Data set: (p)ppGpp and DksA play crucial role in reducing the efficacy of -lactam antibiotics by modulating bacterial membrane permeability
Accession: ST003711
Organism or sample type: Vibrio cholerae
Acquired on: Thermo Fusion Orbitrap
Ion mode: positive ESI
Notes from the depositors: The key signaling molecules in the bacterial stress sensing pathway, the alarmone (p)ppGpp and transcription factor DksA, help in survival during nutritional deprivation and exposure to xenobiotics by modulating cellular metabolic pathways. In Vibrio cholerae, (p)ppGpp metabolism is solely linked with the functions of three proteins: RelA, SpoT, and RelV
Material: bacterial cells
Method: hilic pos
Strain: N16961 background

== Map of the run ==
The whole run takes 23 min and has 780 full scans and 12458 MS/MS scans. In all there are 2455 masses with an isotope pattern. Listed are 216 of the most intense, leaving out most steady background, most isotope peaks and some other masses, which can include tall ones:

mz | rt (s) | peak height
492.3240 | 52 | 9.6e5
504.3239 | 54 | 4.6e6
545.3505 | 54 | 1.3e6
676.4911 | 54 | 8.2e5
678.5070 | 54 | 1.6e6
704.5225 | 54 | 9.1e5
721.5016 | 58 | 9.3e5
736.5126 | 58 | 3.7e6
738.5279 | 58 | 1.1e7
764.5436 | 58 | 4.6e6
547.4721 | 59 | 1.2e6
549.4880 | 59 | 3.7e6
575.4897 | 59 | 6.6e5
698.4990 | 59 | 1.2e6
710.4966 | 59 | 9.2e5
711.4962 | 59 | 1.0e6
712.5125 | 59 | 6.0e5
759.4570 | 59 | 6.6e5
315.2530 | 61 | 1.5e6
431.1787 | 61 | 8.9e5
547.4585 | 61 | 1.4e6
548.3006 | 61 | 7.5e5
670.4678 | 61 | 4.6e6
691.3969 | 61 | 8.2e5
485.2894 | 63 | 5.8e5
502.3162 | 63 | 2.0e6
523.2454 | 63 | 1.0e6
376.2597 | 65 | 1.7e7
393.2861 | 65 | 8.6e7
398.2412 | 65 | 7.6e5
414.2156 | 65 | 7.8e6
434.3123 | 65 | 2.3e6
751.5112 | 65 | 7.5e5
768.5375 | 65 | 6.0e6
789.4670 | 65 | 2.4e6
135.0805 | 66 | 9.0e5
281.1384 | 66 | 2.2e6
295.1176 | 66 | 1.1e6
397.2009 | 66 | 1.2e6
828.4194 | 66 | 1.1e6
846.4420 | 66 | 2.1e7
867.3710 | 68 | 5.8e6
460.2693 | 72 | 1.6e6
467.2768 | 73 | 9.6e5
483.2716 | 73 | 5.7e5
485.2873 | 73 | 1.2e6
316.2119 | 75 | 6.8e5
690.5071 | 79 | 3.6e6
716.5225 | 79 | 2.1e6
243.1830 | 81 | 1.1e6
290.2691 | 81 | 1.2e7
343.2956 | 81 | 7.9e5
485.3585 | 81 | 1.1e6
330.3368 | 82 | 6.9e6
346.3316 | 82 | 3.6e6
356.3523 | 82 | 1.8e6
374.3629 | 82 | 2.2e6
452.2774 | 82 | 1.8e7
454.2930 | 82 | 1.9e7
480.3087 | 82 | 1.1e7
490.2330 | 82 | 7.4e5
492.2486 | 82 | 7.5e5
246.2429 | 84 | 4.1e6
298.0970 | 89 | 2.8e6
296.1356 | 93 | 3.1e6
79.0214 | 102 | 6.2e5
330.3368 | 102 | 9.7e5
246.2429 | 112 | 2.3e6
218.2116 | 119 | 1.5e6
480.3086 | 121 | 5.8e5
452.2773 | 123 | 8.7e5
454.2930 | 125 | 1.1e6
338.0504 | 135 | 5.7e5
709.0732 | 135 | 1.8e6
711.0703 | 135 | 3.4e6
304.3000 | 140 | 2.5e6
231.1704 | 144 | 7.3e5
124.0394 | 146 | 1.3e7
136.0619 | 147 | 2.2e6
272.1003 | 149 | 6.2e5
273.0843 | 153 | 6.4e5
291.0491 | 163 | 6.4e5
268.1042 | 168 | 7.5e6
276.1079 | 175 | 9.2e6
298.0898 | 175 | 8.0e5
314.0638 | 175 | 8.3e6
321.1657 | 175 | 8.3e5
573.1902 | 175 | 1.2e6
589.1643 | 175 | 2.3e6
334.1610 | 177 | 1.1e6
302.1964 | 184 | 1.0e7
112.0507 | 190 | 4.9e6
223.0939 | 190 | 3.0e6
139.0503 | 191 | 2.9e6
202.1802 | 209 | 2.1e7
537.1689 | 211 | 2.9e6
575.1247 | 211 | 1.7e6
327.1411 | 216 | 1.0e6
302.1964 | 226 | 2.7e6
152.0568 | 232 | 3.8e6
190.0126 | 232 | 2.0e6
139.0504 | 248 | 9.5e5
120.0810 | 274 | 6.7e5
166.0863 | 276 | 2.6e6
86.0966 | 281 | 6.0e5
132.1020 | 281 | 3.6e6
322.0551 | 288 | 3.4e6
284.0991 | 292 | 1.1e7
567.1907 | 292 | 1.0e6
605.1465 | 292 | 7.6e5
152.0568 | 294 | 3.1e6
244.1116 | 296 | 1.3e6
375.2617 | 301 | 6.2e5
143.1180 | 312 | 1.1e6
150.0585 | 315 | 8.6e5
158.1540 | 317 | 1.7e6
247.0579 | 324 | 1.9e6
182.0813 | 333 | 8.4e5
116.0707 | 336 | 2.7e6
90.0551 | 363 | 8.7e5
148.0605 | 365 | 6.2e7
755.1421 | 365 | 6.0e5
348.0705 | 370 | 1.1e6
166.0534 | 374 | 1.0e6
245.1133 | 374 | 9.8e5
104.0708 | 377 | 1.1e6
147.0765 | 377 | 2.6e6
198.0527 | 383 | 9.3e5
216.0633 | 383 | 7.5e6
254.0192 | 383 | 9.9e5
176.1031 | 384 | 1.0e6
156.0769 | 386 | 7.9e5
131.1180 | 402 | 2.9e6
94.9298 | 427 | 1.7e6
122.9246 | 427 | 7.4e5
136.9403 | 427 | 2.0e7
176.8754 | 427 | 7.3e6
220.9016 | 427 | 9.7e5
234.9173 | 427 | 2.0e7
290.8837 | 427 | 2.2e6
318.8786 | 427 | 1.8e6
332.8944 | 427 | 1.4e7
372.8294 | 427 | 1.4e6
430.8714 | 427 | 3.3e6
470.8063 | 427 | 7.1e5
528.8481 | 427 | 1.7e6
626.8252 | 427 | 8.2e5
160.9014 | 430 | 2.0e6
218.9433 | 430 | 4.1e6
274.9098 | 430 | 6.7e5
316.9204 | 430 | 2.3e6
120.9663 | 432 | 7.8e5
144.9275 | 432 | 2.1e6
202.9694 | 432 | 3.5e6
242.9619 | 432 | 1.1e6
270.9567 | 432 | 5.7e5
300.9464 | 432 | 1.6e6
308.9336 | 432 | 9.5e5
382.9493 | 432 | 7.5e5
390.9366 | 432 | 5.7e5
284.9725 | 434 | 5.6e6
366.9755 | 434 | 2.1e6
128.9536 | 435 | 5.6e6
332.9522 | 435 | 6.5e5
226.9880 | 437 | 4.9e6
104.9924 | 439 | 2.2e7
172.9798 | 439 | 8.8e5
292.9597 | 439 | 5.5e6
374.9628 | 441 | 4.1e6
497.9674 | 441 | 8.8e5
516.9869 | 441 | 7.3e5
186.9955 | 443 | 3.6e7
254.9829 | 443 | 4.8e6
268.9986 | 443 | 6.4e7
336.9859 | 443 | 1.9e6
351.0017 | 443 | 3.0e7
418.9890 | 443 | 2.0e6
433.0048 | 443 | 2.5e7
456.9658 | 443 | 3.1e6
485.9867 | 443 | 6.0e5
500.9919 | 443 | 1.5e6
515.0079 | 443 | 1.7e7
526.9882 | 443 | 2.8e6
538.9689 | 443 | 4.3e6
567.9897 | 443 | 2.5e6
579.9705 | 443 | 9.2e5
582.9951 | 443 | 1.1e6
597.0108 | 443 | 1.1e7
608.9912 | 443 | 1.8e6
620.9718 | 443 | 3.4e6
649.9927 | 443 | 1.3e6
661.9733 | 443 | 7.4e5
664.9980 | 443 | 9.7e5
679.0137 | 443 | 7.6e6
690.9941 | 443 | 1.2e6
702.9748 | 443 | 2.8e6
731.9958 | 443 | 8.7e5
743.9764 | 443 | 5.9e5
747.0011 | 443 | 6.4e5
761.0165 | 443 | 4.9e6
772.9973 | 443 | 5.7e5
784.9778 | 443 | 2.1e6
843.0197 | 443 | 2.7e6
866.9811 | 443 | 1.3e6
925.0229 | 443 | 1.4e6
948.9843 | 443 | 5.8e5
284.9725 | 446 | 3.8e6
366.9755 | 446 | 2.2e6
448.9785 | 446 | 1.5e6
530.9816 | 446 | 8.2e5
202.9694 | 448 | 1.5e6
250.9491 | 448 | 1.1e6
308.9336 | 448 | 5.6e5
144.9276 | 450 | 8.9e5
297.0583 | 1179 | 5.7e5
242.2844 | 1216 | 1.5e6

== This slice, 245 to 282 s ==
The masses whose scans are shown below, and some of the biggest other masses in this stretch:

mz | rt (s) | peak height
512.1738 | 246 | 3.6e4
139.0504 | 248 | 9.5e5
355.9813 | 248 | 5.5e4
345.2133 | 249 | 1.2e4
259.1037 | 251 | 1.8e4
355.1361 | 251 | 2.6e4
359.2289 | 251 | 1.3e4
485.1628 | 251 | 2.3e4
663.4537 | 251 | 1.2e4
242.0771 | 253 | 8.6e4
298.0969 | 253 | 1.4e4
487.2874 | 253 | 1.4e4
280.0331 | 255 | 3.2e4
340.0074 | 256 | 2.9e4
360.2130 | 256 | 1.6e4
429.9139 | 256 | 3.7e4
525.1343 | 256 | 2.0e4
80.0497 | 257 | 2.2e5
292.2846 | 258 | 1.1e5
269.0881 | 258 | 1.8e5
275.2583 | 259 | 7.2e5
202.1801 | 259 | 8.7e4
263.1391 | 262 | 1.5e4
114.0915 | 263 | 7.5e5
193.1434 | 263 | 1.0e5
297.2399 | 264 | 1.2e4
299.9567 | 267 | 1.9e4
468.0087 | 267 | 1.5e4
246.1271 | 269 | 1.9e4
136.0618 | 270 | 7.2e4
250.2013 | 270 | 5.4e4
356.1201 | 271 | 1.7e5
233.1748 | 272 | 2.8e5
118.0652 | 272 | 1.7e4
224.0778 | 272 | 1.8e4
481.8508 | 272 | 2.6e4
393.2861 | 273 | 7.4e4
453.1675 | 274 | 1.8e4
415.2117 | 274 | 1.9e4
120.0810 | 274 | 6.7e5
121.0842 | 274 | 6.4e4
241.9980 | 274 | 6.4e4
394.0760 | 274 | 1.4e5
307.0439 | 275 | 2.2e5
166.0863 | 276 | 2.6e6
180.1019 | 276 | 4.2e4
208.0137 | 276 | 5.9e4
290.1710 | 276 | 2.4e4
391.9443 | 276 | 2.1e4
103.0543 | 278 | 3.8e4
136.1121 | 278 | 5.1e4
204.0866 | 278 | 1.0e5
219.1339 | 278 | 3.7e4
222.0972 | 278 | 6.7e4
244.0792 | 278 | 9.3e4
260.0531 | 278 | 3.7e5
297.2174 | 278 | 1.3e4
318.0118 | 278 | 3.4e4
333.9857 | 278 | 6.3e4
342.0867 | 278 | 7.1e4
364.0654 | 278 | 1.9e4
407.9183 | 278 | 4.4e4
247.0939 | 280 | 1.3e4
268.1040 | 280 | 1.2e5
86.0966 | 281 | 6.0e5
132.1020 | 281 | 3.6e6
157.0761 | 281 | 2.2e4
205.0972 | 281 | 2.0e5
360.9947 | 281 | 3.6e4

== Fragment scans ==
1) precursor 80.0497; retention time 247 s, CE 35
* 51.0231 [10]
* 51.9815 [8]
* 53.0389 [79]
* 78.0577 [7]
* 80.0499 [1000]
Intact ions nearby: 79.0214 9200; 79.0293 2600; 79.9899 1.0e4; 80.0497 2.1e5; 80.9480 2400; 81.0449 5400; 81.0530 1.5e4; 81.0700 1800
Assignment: The ion is C5H6N+. (p = 1.00).
Peak assignments:
  80.0499 = C5H6N+ (precursor)
  53.0389 = C4H5+
  51.0231 = C4H3+

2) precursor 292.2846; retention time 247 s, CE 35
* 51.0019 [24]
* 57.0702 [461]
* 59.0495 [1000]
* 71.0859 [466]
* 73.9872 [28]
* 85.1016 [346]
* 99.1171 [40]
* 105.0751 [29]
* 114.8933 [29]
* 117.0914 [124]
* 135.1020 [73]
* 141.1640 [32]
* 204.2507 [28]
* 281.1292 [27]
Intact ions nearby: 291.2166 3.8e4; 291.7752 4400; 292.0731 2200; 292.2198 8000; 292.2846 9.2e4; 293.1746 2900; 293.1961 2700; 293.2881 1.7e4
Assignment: C16H38NO3+; most likely C16H34O3 as [M+NH4]+. No structure assigned. (p = 0.95).
Peak assignments:
  135.1020 = C6H15O3+
  117.0914 = C6H13O2+
  85.1016 = C6H13+
  71.0859 = C5H11+
  59.0495 = C3H7O+
  57.0702 = C4H9+

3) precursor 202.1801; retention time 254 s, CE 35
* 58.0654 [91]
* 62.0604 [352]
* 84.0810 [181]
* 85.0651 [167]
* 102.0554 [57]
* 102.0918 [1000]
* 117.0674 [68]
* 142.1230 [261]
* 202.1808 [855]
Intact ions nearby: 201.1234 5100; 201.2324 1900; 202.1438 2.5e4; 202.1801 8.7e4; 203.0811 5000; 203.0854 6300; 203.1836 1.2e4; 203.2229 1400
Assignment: C11H23NO2, [M+H]+: 4-Hydroxy-1-(2-hydroxyethyl)-2,2,6,6-tetramethylpiperidine or an isomer (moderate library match). CC1(C)CC(O)CC(C)(C)N1CCO.
Peak assignments:
  202.1808 = C11H24NO2+ (precursor)
  102.0918 = C5H12NO+
  85.0651 = C5H9O+
  84.0810 = C5H10N+
  62.0604 = C2H8NO+
  58.0654 = C3H8N+

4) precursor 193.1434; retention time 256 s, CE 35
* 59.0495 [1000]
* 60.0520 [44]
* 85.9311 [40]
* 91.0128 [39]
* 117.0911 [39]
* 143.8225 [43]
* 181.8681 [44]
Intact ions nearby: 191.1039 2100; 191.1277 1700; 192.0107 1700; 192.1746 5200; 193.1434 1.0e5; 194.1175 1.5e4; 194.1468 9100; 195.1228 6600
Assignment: C9H21O4+; most likely C9H20O4 as [M+H]+. No structure assigned. (p = 0.95). Class: Organooxygen compounds.
Chance of each structure for C9H20O4 [M+H]+:
  2-[2-(2-hydroxypropoxy)propoxy]propan-1-ol, CC(O)COC(C)COC(C)CO 19%
  1-[2-(2-hydroxypropoxy)propoxy]propan-2-ol, CC(O)COCC(C)OCC(C)O 10%
  3-[3-(3-hydroxypropoxy)propoxy]propan-1-ol, OCCCOCCCOCCCO 7%
  other 64%
Peak assignments:
  59.0495 = C3H7O+

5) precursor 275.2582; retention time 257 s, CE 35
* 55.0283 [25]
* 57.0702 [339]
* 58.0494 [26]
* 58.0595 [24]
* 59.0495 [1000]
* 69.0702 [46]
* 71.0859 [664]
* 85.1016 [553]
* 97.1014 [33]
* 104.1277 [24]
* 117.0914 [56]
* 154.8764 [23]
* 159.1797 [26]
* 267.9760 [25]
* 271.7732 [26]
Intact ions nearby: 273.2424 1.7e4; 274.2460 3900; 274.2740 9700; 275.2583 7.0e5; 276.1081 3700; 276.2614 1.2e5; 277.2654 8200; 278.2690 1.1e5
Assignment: C16H35O3+; most likely C16H34O3 as [M+H]+. No structure assigned. (p = 0.99).
Chance of each structure for C16H34O3 [M+H]+:
  1-(1-decoxypropan-2-yloxy)propan-2-ol, CCCCCCCCCCOCC(C)OCC(C)O 11%
  CC(C)CCCC(C)CCOCC(C)OCC(C)O (in silico) 8%
  other 81%
Peak assignments:
  117.0914 = C6H13O2+
  85.1016 = C6H13+
  71.0859 = C5H11+
  69.0702 = C5H9+
  59.0495 = C3H7O+
  57.0702 = C4H9+

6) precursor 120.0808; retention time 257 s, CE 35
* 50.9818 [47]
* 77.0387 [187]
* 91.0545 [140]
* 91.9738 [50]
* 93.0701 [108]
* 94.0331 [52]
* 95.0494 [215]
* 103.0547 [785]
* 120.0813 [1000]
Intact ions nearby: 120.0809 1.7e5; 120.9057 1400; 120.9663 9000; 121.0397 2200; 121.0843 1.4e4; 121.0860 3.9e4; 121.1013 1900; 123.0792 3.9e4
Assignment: The ion is C8H10N+. Possibly formed in the source. (p = 1.00).
Peak assignments:
  120.0813 = C8H10N+ (precursor)
  103.0547 = C8H7+
  93.0701 = C7H9+
  91.0545 = C7H7+
  77.0387 = C6H5+

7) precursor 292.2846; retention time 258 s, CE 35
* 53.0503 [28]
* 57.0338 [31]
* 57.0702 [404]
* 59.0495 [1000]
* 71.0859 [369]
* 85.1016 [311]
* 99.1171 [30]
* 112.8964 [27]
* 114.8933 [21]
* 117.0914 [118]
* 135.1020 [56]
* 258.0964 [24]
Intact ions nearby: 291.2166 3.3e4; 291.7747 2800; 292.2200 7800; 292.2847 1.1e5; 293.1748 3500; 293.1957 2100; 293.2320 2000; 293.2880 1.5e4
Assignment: C16H38NO3+; most likely C16H34O3 as [M+NH4]+. No structure assigned. (p = 0.95).
Peak assignments:
  135.1020 = C6H15O3+
  117.0914 = C6H13O2+
  85.1016 = C6H13+
  71.0859 = C5H11+
  59.0495 = C3H7O+
  57.0702 = C4H9+

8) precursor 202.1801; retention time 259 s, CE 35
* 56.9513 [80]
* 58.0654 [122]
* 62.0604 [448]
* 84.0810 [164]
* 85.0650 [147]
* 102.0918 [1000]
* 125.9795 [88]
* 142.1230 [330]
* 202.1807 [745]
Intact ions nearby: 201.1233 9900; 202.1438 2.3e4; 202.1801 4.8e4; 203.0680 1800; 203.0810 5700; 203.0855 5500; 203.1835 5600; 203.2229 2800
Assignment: [M+H]+ of C11H23NO2. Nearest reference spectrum 4-Hydroxy-1-(2-hydroxyethyl)-2,2,6,6-tetramethylpiperidine, C1(O)CC(C)(C)N(CCO)C(C)(C)C1; the fit is partial, so an isomer is as likely.
Peak assignments:
  202.1807 = C11H24NO2+ (precursor)
  102.0918 = C5H12NO+
  85.0650 = C5H9O+
  84.0810 = C5H10N+
  62.0604 = C2H8NO+
  58.0654 = C3H8N+

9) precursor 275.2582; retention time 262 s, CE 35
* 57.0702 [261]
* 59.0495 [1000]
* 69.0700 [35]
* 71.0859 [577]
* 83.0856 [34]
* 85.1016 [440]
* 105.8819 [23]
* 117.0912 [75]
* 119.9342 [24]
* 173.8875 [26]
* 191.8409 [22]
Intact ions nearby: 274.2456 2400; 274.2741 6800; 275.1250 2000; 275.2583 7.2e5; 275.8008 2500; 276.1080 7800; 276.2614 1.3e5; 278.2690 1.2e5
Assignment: C16H35O3+; most likely C16H34O3 as [M+H]+. No structure assigned. (p = 0.99).
Chance of each structure for C16H34O3 [M+H]+:
  1-(1-decoxypropan-2-yloxy)propan-2-ol, CCCCCCCCCCOCC(C)OCC(C)O 11%
  CC(C)CCCC(C)CCOCC(C)OCC(C)O (in silico) 8%
  other 81%
Peak assignments:
  117.0912 = C6H13O2+
  85.1016 = C6H13+
  71.0859 = C5H11+
  59.0495 = C3H7O+
  57.0702 = C4H9+

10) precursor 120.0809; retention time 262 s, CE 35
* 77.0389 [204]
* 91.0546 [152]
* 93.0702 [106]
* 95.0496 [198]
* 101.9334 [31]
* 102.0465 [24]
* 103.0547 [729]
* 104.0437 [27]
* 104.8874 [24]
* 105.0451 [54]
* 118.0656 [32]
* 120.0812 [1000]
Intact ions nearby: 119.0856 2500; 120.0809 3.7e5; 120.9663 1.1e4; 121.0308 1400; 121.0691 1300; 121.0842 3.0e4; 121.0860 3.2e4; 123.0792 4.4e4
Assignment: The ion is C8H10N+. Possibly formed in the source. (p = 1.00).
Peak assignments:
  120.0812 = C8H10N+ (precursor)
  103.0547 = C8H7+
  93.0702 = C7H9+
  91.0546 = C7H7+
  77.0389 = C6H5+

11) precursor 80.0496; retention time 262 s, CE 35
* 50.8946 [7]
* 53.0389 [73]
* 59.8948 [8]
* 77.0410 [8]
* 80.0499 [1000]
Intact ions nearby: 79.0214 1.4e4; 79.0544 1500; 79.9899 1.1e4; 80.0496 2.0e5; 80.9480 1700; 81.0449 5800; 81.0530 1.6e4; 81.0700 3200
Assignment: The ion is C5H6N+. (p = 1.00).
Peak assignments:
  80.0499 = C5H6N+ (precursor)
  53.0389 = C4H5+

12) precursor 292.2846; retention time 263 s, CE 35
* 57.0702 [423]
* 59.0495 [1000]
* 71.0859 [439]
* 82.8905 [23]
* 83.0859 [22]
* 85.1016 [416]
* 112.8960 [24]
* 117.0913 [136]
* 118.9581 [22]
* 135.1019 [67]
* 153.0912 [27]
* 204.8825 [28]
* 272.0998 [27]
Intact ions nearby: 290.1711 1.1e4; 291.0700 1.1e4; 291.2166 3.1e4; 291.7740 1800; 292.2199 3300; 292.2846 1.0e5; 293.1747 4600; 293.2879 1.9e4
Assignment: C16H38NO3+; most likely C16H34O3 as [M+NH4]+. No structure assigned. (p = 0.95).
Peak assignments:
  135.1019 = C6H15O3+
  117.0913 = C6H13O2+
  85.1016 = C6H13+
  71.0859 = C5H11+
  59.0495 = C3H7O+
  57.0702 = C4H9+

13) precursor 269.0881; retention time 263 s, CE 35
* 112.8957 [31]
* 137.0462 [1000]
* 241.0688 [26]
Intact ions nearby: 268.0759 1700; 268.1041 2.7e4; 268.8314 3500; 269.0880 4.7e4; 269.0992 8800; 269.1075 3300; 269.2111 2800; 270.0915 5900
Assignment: The ion is C10H13N4O5+. (p = 0.94).
Chance of each structure for C10H12N4O5 [M+H]+:
  Inosine, O=c1nc[nH]c2c1ncn2C1OC(CO)C(O)C1O 15%
  Allopurinol riboside, OCC1OC(n2ncc3c(O)ncnc32)C(O)C1O 7%
  other 78%
Peak assignments:
  137.0462 = C5H5N4O+

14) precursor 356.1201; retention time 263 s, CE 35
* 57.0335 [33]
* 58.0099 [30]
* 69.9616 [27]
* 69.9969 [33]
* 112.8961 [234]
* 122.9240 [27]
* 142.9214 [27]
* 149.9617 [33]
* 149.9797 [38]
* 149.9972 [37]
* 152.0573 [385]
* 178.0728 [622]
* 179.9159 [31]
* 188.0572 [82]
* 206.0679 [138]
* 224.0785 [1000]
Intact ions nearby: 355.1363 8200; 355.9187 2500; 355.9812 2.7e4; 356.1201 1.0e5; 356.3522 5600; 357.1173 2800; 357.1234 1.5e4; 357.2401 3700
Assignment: C13H18N5O7+; most likely C13H17N5O7 as [M+H]+. No structure assigned. (p = 0.98).
Chance of each structure for C13H17N5O7 [M+H]+:
  CC(Nc1nc(O)c2ncn(C3OC(CO)C(O)C3O)c2n1)C(=O)O 24%
  O=C(O)CCNc1nc2c(ncn2C2OC(CO)C(O)C2O)c(=O)[nH]1 4%
  CC(=O)C(O)Nc1nc2c(ncn2C2OC(CO)C(O)C2O)c(=O)[nH]1 (in silico) 4%
  other 68%
Peak assignments:
  224.0785 = C8H10N5O3+
  206.0679 = C8H8N5O2+
  188.0572 = C8H6N5O+
  178.0728 = C7H8N5O+
  152.0573 = C5H6N5O+

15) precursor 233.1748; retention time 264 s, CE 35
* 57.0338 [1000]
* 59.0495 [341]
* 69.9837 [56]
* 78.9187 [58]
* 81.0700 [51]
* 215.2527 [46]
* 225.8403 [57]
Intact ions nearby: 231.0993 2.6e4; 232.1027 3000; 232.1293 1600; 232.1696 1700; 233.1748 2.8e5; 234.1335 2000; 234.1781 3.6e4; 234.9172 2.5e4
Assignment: The ion is C12H25O4+. (p = 0.98).
Chance of each structure:
  C=CCOCC(C)OCC(C)OCC(C)O as [M+H]+ 5%
  Tetrapropylene glycol, CC(O)COC(C)COC(C)COC(C)CO as [M+H-H2O]+ 5%
  other 90%
Peak assignments:
  81.0700 = C6H9+
  59.0495 = C3H7O+
  57.0338 = C3H5O+

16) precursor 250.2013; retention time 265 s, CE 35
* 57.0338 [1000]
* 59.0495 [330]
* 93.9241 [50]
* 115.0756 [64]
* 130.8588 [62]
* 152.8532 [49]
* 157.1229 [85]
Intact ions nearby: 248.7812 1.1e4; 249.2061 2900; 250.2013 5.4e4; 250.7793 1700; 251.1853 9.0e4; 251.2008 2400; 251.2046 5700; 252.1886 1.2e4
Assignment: Best ion formula, uncertain: C12H28NO4+. (p = 0.67).
Peak assignments:
  157.1229 = C9H17O2+
  115.0756 = C6H11O2+
  59.0495 = C3H7O+
  57.0338 = C3H5O+

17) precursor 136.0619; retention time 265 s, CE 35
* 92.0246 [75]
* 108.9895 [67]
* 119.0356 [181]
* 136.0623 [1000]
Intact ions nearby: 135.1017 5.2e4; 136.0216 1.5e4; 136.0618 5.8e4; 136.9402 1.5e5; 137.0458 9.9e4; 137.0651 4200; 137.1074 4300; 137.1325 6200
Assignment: The ion is C5H6N5+. (p = 1.00).
Peak assignments:
  136.0623 = C5H6N5+ (precursor)
  119.0356 = C5H3N4+
  92.0246 = C4H2N3+

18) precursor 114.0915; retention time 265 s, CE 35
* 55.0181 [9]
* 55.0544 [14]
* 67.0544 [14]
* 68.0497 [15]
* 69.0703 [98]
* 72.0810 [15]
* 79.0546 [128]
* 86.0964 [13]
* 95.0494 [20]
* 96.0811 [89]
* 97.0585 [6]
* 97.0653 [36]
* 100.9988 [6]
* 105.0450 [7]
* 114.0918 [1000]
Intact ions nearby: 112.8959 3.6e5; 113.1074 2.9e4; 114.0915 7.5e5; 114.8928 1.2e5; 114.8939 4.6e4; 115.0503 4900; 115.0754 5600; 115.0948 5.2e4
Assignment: The ion is C6H12NO+. (p = 1.00).
Peak assignments:
  114.0918 = C6H12NO+ (precursor)
  97.0653 = C6H9O+
  96.0811 = C6H10N+
  86.0964 = C5H12N+
  79.0546 = C6H7+
  72.0810 = C4H10N+
  69.0703 = C5H9+
  68.0497 = C4H6N+
  67.0544 = C5H7+
  55.0544 = C4H7+
  55.0181 = C3H3O+

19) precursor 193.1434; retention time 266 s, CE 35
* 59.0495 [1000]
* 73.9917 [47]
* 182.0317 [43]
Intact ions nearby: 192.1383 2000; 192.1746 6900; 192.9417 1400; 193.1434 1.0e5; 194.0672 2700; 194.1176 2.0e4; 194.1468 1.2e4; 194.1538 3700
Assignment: The ion is C9H21O4+. (p = 0.93).
Peak assignments:
  59.0495 = C3H7O+

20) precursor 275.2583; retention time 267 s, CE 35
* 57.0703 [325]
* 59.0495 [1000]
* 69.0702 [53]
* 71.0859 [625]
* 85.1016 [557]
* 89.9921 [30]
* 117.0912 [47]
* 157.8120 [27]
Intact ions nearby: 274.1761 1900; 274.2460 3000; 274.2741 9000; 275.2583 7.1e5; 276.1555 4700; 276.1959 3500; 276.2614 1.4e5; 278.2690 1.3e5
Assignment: C16H35O3+; most likely C16H34O3 as [M+H]+. No structure assigned. (p = 0.99).
Chance of each structure for C16H34O3 [M+H]+:
  1-(1-decoxypropan-2-yloxy)propan-2-ol, CCCCCCCCCCOCC(C)OCC(C)O 11%
  CC(C)CCCC(C)CCOCC(C)OCC(C)O (in silico) 8%
  other 81%
Peak assignments:
  117.0912 = C6H13O2+
  85.1016 = C6H13+
  71.0859 = C5H11+
  69.0702 = C5H9+
  59.0495 = C3H7O+
  57.0703 = C4H9+

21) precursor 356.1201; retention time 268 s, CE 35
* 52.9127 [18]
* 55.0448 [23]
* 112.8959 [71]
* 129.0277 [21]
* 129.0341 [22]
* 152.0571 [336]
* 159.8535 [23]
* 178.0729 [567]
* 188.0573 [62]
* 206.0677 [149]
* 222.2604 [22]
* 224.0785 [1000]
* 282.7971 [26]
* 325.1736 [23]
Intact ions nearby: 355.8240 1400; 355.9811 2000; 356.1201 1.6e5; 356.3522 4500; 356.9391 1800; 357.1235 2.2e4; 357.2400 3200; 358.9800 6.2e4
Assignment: C13H18N5O7+; most likely C13H17N5O7 as [M+H]+. No structure assigned. (p = 0.99). Class: Purine nucleosides.
Chance of each structure for C13H17N5O7 [M+H]+:
  CC(Nc1nc(O)c2ncn(C3OC(CO)C(O)C3O)c2n1)C(=O)O 24%
  O=C(O)CCNc1nc2c(ncn2C2OC(CO)C(O)C2O)c(=O)[nH]1 4%
  CC(=O)C(O)Nc1nc2c(ncn2C2OC(CO)C(O)C2O)c(=O)[nH]1 (in silico) 4%
  other 68%
Peak assignments:
  224.0785 = C8H10N5O3+
  188.0573 = C8H6N5O+
  178.0729 = C7H8N5O+
  152.0571 = C5H6N5O+

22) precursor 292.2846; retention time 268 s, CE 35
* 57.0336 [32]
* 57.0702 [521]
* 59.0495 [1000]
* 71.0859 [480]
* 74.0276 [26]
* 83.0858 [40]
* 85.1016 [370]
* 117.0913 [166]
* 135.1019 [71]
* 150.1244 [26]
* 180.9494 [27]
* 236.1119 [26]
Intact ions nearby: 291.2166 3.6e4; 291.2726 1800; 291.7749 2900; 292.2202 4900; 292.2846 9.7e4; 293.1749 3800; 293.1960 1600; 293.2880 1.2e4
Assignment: C16H38NO3+; most likely C16H34O3 as [M+NH4]+. No structure assigned. (p = 0.95).
Peak assignments:
  135.1019 = C6H15O3+
  117.0913 = C6H13O2+
  85.1016 = C6H13+
  71.0859 = C5H11+
  59.0495 = C3H7O+
  57.0702 = C4H9+

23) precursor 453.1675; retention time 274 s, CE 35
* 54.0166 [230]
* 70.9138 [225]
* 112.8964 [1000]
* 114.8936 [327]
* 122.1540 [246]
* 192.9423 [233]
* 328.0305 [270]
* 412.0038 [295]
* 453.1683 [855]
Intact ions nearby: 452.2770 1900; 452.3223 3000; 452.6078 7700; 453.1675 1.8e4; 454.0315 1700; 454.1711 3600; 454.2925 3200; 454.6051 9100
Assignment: Best ion formula, uncertain: C24H30KO6+. This ion alone may not settle the call. Some main peaks are unassigned, so the spectrum may be mixed.

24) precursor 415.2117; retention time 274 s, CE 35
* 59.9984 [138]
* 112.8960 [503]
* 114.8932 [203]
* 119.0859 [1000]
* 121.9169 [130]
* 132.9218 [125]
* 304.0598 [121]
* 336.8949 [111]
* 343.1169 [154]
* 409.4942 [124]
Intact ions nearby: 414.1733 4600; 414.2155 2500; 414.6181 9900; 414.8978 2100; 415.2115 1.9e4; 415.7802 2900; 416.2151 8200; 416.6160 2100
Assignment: Best ion formula, uncertain: C24H31O6+. This scan alone may not settle the call. Some main peaks are unassigned, so the spectrum may be mixed.

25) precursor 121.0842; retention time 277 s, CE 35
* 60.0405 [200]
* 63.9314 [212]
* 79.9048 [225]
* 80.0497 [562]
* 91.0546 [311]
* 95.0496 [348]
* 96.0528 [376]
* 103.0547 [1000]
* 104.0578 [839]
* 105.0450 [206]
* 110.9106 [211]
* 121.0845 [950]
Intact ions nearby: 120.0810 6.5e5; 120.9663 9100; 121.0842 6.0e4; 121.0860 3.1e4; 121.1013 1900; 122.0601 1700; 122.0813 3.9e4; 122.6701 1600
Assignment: The ion is C8H10N+. The selected precursor is its M+1 isotope peak.

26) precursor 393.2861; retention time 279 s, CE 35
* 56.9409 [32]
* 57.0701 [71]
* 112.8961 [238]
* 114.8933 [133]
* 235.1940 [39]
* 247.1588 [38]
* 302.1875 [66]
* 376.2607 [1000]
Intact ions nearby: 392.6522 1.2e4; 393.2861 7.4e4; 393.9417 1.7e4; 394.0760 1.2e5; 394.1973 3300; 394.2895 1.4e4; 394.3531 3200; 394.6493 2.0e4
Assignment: Tentatively CC(C)(C)C(=O)Nc1cc(NC(=O)C(C)(C)C)cc(NC(=O)C(C)(C)C)c1 or a related isomer (C21H33N3O3, [M+NH4]+). (p = 0.51).
Chance of each structure for C21H33N3O3 [M+NH4]+:
  CC(C)(C)C(=O)Nc1cc(NC(=O)C(C)(C)C)cc(NC(=O)C(C)(C)C)c1 36%
  other 64%
Peak assignments:
  376.2607 = C21H34N3O3+
  57.0701 = C4H9+

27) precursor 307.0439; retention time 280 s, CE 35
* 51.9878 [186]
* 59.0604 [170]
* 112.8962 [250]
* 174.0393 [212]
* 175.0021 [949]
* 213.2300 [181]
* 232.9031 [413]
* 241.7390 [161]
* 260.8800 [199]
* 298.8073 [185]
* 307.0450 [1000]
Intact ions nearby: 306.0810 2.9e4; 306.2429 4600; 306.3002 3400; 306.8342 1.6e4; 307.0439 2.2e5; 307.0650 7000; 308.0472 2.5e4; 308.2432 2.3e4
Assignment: The ion is C10H12KN4O5+. This ion alone may not settle the call.

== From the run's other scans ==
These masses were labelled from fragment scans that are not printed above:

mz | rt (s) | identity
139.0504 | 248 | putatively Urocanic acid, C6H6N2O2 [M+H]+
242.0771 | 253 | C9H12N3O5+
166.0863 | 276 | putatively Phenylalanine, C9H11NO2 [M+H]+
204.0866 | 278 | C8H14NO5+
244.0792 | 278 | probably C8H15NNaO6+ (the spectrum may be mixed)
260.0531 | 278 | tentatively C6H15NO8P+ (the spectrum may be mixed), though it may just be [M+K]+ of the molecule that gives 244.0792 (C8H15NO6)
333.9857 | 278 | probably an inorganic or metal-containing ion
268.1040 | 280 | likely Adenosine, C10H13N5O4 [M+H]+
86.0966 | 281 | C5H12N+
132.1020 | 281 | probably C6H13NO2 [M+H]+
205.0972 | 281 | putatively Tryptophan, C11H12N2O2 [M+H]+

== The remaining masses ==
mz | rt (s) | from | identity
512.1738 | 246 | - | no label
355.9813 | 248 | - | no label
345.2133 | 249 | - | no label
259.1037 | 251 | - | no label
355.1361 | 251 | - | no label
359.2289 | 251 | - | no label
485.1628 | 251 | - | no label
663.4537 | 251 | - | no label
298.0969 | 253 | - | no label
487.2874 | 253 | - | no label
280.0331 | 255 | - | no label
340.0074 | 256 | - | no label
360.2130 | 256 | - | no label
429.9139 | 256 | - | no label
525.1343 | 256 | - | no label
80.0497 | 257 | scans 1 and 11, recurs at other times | C5H6N+ (perhaps background, or a peak's tail)
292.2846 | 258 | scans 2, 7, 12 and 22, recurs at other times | probably C16H34O3 [M+NH4]+ (perhaps background, or a peak's tail)
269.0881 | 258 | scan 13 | C10H13N4O5+
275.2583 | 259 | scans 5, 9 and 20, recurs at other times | probably C16H34O3 [M+H]+ (perhaps background, or a peak's tail)
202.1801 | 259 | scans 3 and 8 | tentatively 4-Hydroxy-1-(2-hydroxyethyl)-2,2,6,6-tetramethylpiperidine or an isomer, C11H23NO2 [M+H]+, usually a lab contaminant
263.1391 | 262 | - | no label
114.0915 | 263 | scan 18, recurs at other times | C6H12NO+ (perhaps background, or a peak's tail)
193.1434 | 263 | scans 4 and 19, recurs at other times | probably C9H20O4 [M+H]+ (perhaps background, or a peak's tail)
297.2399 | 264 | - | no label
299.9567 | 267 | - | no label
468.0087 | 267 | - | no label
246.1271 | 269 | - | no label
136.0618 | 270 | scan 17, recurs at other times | C5H6N5+ (perhaps background, or a peak's tail)
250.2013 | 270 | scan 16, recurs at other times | tentatively C12H28NO4+ (perhaps background, or a peak's tail)
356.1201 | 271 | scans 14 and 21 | probably C13H17N5O7 [M+H]+
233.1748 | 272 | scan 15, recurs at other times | C12H25O4+ (perhaps background, or a peak's tail)
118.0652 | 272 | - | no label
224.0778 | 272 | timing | probably an in-source fragment of the molecule that gives 356.1201 (C13H17N5O7)
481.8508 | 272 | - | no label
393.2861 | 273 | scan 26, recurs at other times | tentatively CC(C)(C)C(=O)Nc1cc(NC(=O)C(C)(C)C)cc(NC(=O)C(C)(C)C)c1 or an isomer, C21H33N3O3 [M+NH4]+, usually a lab contaminant (perhaps background, or a peak's tail)
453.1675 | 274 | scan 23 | tentatively C24H30KO6+ (the spectrum may be mixed)
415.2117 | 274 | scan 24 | tentatively C24H31O6+ (the spectrum may be mixed)
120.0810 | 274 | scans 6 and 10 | C8H10N+
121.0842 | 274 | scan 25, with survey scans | probably an isotope peak of 120.0810
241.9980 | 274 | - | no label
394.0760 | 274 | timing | probably [M+K]+ of the molecule that gives 356.1201 (C13H17N5O7)
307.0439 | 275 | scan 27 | probably C10H12KN4O5+
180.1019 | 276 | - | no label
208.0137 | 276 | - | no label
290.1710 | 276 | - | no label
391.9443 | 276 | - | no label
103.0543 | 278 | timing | probably an in-source fragment of the molecule that gives 120.0810 (C8H10N+)
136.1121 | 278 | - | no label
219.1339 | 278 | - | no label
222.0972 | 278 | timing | probably [M+H]+ of the molecule that gives 244.0792 (C8H15NO6)
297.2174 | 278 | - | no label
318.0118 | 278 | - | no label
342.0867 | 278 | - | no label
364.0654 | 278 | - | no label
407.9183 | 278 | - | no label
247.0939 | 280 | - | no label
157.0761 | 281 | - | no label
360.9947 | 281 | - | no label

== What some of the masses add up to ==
- At 271 s, 3 masses probably come from one molecule, C13H17N5O7: 356.1201 [M+H]+, 394.0760 [M+K]+ and 224.0778 fragment.
- At 278 s, 2 masses probably come from one molecule, C8H15NO6: 244.0792 [M+Na]+ and 222.0972 [M+H]+.